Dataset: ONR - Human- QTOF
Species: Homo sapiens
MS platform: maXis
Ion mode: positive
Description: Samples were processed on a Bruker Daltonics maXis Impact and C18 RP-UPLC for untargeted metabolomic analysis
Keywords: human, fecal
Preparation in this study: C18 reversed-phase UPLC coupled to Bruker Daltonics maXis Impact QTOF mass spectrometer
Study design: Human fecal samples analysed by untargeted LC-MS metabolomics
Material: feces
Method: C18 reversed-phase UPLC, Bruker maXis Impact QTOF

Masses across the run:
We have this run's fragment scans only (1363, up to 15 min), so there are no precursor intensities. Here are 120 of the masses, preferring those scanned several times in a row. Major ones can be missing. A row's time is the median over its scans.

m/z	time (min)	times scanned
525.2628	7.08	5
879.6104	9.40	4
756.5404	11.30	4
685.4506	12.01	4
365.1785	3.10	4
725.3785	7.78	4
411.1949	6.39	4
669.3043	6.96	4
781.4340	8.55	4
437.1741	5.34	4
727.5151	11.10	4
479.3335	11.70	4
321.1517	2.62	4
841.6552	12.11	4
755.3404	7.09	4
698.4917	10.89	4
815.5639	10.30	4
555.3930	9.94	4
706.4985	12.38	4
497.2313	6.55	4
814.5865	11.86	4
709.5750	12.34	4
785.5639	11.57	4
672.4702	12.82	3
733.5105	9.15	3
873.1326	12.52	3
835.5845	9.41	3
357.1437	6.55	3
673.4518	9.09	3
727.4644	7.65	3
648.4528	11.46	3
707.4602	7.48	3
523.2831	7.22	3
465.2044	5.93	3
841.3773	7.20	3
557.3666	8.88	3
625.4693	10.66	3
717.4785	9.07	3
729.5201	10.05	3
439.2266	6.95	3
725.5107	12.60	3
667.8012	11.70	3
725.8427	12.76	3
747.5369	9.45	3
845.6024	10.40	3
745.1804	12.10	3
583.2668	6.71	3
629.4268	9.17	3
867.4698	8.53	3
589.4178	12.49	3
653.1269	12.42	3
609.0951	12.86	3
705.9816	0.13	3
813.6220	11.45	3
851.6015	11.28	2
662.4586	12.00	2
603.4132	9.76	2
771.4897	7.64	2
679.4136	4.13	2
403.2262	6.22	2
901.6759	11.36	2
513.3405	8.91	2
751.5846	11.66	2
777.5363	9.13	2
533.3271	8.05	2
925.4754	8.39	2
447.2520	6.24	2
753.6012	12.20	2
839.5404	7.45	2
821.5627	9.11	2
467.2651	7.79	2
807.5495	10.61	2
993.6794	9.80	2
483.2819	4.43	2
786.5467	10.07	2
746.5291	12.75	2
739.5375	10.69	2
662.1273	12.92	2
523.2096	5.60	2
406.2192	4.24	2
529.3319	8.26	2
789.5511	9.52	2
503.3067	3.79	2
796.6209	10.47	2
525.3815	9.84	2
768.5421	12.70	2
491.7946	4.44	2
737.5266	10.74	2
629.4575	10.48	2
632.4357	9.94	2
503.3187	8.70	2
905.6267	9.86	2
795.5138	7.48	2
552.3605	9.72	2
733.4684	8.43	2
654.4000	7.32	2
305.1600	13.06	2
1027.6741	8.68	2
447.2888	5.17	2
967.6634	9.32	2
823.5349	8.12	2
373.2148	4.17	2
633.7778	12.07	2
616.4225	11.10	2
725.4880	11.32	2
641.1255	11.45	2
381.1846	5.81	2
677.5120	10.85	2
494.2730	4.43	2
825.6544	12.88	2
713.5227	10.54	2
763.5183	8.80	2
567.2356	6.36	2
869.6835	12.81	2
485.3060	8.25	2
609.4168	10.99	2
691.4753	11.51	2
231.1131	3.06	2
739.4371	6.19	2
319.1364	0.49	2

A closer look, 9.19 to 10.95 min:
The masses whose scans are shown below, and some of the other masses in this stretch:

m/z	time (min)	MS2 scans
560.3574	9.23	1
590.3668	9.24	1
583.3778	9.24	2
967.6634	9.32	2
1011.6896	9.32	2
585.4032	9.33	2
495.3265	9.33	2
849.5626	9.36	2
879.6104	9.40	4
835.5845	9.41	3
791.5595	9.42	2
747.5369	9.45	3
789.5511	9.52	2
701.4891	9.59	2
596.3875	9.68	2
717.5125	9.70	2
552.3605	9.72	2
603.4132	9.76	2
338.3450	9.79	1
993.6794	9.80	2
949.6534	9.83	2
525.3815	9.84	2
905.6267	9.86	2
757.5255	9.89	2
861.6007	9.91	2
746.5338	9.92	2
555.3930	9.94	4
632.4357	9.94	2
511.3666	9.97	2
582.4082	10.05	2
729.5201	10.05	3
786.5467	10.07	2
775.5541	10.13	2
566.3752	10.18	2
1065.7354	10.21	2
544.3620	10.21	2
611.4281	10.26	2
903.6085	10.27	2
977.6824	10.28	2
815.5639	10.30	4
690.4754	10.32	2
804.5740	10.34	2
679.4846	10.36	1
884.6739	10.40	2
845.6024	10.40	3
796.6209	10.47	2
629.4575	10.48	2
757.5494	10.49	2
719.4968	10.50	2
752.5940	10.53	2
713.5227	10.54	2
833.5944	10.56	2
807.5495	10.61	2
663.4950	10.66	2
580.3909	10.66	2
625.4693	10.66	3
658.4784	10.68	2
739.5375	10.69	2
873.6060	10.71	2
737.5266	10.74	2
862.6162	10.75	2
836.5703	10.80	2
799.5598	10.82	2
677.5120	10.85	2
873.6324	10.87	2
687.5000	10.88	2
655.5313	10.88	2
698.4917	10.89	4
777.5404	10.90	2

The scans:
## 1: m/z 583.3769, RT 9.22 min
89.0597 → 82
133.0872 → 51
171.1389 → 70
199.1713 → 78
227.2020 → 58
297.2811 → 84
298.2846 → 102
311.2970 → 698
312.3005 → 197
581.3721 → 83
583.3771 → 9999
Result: Low-mass fragments fit 171.1389 C10H19O2+, 89.0597 C4H9O2+.

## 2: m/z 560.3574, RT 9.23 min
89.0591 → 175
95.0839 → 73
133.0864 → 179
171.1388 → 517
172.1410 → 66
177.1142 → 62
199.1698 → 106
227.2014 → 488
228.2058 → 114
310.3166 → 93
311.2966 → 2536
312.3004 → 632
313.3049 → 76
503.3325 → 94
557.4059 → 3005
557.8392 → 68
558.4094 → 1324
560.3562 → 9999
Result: Low-mass fragments fit 171.1388 C10H19O2+, 89.0591 C4H9O2+.

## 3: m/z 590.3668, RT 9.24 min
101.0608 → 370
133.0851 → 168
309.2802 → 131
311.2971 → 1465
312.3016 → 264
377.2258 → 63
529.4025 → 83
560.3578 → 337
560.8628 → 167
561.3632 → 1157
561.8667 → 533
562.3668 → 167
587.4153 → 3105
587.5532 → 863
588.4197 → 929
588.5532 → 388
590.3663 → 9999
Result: Mass differences fit CH2O to 560.3578. Low-mass fragments fit 101.0608 C5H9O2+.

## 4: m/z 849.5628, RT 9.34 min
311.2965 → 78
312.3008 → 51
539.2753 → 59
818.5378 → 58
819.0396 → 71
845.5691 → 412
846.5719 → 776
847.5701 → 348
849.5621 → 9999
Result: Ion formula probably C42H84NNaO12P+. The selected precursor is its M+1 isotope peak.

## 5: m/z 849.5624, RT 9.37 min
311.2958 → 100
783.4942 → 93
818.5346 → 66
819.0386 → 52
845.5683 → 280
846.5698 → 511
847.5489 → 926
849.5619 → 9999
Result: Ion formula probably C42H84NNaO12P+. The selected precursor is its M+1 isotope peak.

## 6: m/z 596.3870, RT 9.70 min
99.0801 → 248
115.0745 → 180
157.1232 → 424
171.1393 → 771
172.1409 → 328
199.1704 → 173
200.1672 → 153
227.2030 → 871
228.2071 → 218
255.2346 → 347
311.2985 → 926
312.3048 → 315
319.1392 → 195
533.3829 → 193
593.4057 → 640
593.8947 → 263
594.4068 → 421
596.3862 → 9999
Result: Low-mass fragments fit 171.1393 C10H19O2+, 157.1232 C9H17O2+.

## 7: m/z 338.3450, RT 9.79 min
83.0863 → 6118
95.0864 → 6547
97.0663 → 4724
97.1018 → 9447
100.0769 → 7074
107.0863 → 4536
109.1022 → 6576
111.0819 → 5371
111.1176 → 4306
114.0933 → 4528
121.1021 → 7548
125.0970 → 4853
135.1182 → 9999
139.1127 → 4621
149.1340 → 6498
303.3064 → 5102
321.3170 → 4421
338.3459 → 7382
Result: Mass differences fit NH3 to 321.3170, H2O + NH3 to 303.3064. Low-mass fragments fit 139.1127 C9H15O+, 125.0970 C8H13O+, 121.1021 C9H13+, 111.1176 C8H15+, 109.1022 C8H13+, 107.0863 C8H11+, 100.0769 C5H10NO+, 97.1018 C7H13+, 95.0864 C7H11+, 83.0863 C6H11+.

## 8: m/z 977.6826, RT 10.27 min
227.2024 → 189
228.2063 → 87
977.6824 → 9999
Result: Ion formula probably C50H98NaO16+. Another ion of the same compound would help confirm this.

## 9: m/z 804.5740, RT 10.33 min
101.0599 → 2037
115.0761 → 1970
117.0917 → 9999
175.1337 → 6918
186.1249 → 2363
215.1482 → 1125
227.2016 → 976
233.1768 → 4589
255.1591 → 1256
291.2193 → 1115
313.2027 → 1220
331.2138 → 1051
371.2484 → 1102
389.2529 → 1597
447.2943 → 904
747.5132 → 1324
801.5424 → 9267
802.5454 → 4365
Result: Low-mass fragments fit 117.0917 C6H13O2+, 115.0761 C6H11O2+.

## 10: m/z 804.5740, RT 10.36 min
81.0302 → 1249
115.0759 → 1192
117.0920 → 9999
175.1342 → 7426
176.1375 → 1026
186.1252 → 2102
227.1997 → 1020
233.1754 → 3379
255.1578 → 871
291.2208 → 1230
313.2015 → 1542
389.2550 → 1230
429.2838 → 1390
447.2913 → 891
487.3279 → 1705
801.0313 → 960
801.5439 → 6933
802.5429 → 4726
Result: Low-mass fragments fit 117.0920 C6H13O2+.

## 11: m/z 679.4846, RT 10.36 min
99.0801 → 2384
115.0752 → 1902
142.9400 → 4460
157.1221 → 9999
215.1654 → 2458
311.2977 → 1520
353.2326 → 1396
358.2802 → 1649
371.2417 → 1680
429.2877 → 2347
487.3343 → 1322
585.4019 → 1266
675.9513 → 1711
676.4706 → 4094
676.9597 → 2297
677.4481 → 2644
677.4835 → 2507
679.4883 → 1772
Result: Unknown.

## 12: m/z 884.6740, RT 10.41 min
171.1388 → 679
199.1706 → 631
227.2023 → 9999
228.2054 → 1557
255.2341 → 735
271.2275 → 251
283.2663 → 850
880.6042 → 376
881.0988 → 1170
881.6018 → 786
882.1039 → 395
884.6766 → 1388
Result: Likely formula C46H90O14 ([M+NH4]+, ion C46H94NO14+). This scan alone may not settle the call. Confidence 0.80.
Annotated peaks: 884.6766 C46H94NO14+ precursor | 227.2023 C14H27O2+ | 199.1706 C12H23O2+ | 171.1388 C10H19O2+
Structure candidates for C46H90O14 [M+NH4]+, most likely first: 29% CCCCCCCCCCCC(=O)OCCOCCOCCOCCOCCOCCOCCOCCOCCOCCOCCOC(=O)CCCCCCCCCCC | 6% CCCCCCCCCCCCCC(=O)OCCOCCOCCOCCOCCOCCOCCOCCOCCOCCOCCOC(=O)CCCCCCCCC (in silico) | 65% other

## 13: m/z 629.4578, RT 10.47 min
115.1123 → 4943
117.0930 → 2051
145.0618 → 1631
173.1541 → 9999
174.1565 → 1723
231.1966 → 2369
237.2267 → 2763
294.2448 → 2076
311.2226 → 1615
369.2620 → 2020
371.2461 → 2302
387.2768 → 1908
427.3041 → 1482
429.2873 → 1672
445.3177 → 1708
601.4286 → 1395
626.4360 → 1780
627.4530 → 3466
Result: Mass differences fit C2H4 to 601.4286.

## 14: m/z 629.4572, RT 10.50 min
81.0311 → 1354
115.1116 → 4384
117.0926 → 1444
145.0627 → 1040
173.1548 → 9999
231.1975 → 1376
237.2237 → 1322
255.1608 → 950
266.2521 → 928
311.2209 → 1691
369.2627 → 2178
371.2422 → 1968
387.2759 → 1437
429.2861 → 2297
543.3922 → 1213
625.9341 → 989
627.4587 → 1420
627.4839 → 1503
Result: Low-mass fragments fit 173.1548 C10H21O2+.

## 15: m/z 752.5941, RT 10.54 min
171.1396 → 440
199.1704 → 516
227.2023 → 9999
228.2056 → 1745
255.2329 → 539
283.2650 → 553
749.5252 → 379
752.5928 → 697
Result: Tentatively CCCCCCCCCCCC(=O)OCCOCCOCCOCCOCCOCCOCCOCCOC(=O)CCCCCCCCCCC or a related isomer (C40H78O11, [M+NH4]+). Confidence 0.51. Likely class: Glycerolipids.
Annotated peaks: 752.5928 C40H82NO11+ precursor | 283.2650 C18H35O2+ | 255.2329 C16H31O2+ | 227.2023 C14H27O2+ | 199.1704 C12H23O2+

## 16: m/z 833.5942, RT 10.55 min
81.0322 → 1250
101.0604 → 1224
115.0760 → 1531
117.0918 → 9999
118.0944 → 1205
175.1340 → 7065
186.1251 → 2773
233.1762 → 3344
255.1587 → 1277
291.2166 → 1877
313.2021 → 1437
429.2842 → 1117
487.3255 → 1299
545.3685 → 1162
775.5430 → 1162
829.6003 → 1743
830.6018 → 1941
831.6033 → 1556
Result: Low-mass fragments fit 117.0918 C6H13O2+, 115.0760 C6H11O2+, 101.0604 C5H9O2+.

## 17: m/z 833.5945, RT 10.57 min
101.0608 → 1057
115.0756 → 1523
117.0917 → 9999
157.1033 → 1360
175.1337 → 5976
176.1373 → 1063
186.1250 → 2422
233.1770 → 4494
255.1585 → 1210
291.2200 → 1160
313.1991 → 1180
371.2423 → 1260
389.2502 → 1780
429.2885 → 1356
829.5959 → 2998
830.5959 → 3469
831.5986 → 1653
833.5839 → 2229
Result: Low-mass fragments fit 117.0917 C6H13O2+, 101.0608 C5H9O2+.

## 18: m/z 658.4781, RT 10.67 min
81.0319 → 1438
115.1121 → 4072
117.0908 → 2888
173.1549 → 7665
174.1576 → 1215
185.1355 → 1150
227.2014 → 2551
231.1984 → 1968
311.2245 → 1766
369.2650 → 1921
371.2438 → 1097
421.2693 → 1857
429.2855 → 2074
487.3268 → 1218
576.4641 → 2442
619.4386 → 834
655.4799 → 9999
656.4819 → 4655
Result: Low-mass fragments fit 173.1549 C10H21O2+.

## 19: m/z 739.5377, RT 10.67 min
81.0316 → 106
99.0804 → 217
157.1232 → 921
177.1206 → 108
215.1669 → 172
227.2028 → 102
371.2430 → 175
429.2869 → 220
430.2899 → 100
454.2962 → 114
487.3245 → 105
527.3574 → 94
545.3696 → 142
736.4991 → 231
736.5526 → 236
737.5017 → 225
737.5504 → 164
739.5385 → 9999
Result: Low-mass fragments fit 157.1232 C9H17O2+.

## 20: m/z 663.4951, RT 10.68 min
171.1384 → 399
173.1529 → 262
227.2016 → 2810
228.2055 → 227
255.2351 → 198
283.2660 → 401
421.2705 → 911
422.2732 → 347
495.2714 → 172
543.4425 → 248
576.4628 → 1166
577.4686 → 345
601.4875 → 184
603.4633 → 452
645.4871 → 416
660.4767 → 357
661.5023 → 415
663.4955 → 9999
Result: Tentatively Topostin D (D640), CCCCCCCCCCCCCC(CC(=O)NCC(=O)NC(CO)C(=O)O)OC(=O)CCCCCCCCCCCC(C)C or a related isomer (C36H68N2O7, [M+Na]+). Confidence 0.52. Likely class: Carboxylic acids and derivatives. This scan alone may not settle the call.
Annotated peaks: 663.4955 C36H68N2NaO7+ precursor | 603.4633 C35H64NaO6+ | 601.4875 C35H66N2NaO4+ | 421.2705 C21H38N2NaO5+ | 227.2016 C14H27O2+ | 173.1529 C10H21O2+ | 171.1384 C10H19O2+

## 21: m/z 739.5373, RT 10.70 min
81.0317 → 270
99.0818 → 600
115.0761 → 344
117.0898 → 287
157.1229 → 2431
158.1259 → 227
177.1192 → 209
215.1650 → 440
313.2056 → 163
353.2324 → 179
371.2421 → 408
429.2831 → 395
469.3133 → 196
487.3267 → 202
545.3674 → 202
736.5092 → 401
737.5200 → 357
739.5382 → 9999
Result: Low-mass fragments fit 157.1229 C9H17O2+, 115.0761 C6H11O2+.

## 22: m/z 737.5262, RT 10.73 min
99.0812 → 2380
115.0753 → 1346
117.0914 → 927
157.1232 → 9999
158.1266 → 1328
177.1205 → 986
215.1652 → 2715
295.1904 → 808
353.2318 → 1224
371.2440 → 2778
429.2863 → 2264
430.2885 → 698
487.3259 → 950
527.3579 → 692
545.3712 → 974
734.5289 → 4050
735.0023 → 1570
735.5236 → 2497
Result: Low-mass fragments fit 157.1232 C9H17O2+, 99.0812 C6H11O+.

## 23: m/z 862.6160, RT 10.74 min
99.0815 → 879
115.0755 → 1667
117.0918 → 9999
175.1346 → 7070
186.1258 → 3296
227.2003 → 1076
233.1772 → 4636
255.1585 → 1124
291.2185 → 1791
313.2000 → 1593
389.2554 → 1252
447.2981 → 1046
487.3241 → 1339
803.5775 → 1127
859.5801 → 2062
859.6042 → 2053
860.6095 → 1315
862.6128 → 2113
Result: Low-mass fragments fit 117.0918 C6H13O2+, 99.0815 C6H11O+.

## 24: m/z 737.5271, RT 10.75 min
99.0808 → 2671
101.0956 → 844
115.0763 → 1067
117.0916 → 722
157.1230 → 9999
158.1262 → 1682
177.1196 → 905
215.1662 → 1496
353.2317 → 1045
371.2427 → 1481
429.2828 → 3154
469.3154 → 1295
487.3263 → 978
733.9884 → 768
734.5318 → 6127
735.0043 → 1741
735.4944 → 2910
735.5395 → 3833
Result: Low-mass fragments fit 157.1230 C9H17O2+, 117.0916 C6H13O2+, 115.0763 C6H11O2+.

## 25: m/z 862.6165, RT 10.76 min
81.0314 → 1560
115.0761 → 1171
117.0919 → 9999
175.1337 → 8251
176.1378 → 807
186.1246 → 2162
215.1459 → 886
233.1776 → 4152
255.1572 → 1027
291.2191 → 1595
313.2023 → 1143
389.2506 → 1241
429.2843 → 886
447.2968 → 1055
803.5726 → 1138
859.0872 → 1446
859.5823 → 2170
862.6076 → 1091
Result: Low-mass fragments fit 117.0919 C6H13O2+, 115.0761 C6H11O2+.

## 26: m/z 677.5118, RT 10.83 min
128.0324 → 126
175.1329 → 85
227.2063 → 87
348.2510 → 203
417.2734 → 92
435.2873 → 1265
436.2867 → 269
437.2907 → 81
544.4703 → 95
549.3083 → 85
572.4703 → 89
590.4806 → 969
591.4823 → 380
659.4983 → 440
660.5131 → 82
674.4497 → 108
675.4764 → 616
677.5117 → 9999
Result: Likely formula C37H70N2O7 ([M+Na]+, ion C37H70N2NaO7+).

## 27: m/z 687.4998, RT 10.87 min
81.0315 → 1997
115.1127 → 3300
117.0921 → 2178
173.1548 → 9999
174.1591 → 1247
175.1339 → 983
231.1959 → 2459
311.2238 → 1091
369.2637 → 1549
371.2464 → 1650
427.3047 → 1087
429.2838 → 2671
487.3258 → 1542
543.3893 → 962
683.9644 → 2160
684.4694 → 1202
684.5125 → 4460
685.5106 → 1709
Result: Low-mass fragments fit 173.1548 C10H21O2+, 117.0921 C6H13O2+, 115.1127 C7H15O+.

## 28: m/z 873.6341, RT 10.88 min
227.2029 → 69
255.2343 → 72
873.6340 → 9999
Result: Ion formula probably C46H90NaO13+. Another ion of the same compound would help confirm this.

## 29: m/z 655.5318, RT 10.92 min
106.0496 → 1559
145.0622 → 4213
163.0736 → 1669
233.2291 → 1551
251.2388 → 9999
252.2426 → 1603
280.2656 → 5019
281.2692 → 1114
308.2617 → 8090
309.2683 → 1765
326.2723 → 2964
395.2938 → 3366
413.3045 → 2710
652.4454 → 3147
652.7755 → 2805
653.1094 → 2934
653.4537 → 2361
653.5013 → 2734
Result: Comes out with scan 26, and together they fit one molecule, C37H70N2O7, as [M+Na]+ there and [M+H]+ here. Without that clue: Low-mass fragments fit 106.0496 C3H8NO3+.

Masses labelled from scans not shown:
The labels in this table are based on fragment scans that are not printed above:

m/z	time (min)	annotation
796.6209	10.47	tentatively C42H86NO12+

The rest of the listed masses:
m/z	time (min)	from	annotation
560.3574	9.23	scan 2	unassigned
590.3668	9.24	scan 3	unassigned
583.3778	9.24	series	probably a PEG-type polymer or detergent, one of a series 44.026 Da apart in neutral mass
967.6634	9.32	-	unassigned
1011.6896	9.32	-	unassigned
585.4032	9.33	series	probably a PEG-type polymer or detergent, one of a series 44.026 Da apart in neutral mass
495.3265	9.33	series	probably a PEG-type polymer or detergent, one of a series 44.026 Da apart in neutral mass
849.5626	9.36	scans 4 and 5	perhaps an isotope peak of C42H84NNaO12P+, in a PEG-type series, so probably a contaminant
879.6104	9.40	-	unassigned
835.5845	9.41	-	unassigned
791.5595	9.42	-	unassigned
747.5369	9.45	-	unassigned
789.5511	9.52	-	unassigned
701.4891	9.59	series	probably a PEG-type polymer or detergent, one of a series 44.026 Da apart in neutral mass
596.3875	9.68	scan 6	unassigned
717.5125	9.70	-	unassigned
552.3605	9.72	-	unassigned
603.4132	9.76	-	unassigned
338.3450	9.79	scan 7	unassigned
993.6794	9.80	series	probably a PEG-type polymer or detergent, one of a series 44.026 Da apart in neutral mass
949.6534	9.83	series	probably a PEG-type polymer or detergent, one of a series 44.026 Da apart in neutral mass
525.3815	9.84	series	probably a PEG-type polymer or detergent, one of a series 44.026 Da apart in neutral mass
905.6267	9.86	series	probably a PEG-type polymer or detergent, one of a series 44.026 Da apart in neutral mass
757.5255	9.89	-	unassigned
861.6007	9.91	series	probably a PEG-type polymer or detergent, one of a series 44.026 Da apart in neutral mass
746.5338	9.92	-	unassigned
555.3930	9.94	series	probably a PEG-type polymer or detergent, one of a series 44.026 Da apart in neutral mass
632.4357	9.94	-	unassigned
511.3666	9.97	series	probably a PEG-type polymer or detergent, one of a series 44.026 Da apart in neutral mass
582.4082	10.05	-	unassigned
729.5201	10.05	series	probably a PEG-type polymer or detergent, one of a series 44.026 Da apart in neutral mass
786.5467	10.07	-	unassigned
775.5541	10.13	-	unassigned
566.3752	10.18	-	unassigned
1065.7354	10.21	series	probably a PEG-type polymer or detergent, one of a series 44.026 Da apart in neutral mass
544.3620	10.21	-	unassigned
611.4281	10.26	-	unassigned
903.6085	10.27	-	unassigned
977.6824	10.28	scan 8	tentatively C50H98NaO16+, in a PEG-type series, so probably a contaminant
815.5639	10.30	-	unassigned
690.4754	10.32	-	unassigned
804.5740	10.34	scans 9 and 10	unassigned
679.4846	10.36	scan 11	unassigned
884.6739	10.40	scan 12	probably C46H90O14 [M+NH4]+
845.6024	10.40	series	probably a PEG-type polymer or detergent, one of a series 44.026 Da apart in neutral mass
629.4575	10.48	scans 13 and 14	unassigned
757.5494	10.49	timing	probably [M+Na]+ of the molecule that gives 752.5940 (C40H78O11), usually a lab contaminant
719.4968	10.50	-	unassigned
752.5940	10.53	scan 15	tentatively CCCCCCCCCCCC(=O)OCCOCCOCCOCCOCCOCCOCCOCCOC(=O)CCCCCCCCCCC or an isomer, C40H78O11 [M+NH4]+, usually a lab contaminant
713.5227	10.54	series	probably a PEG-type polymer or detergent, one of a series 44.026 Da apart in neutral mass
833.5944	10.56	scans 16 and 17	unassigned
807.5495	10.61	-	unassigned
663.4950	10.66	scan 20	tentatively Topostin D (D640) or an isomer, C36H68N2O7 [M+Na]+
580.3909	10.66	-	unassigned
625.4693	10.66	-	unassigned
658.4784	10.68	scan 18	unassigned
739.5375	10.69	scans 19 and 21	unassigned
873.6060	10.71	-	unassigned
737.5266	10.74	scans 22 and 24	unassigned
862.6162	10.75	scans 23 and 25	unassigned
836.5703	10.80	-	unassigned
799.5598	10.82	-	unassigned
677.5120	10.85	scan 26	probably C37H70N2O7 [M+Na]+
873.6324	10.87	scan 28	tentatively C46H90NaO13+
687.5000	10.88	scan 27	unassigned
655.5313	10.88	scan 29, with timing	probably [M+H]+ of the molecule that gives 677.5120 (C37H70N2O7)
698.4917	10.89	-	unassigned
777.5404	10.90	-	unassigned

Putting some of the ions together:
- At 10.53 min, 2 masses probably come from one molecule, tentatively CCCCCCCCCCCC(=O)OCCOCCOCCOCCOCCOCCOCCOCCOC(=O)CCCCCCCCCCC or an isomer (C40H78O11), usually a lab contaminant: 752.5940 [M+NH4]+ and 757.5494 [M+Na]+.
- At 10.85 min, 2 masses probably come from one molecule, C37H70N2O7: 677.5120 [M+Na]+ and 655.5313 [M+H]+.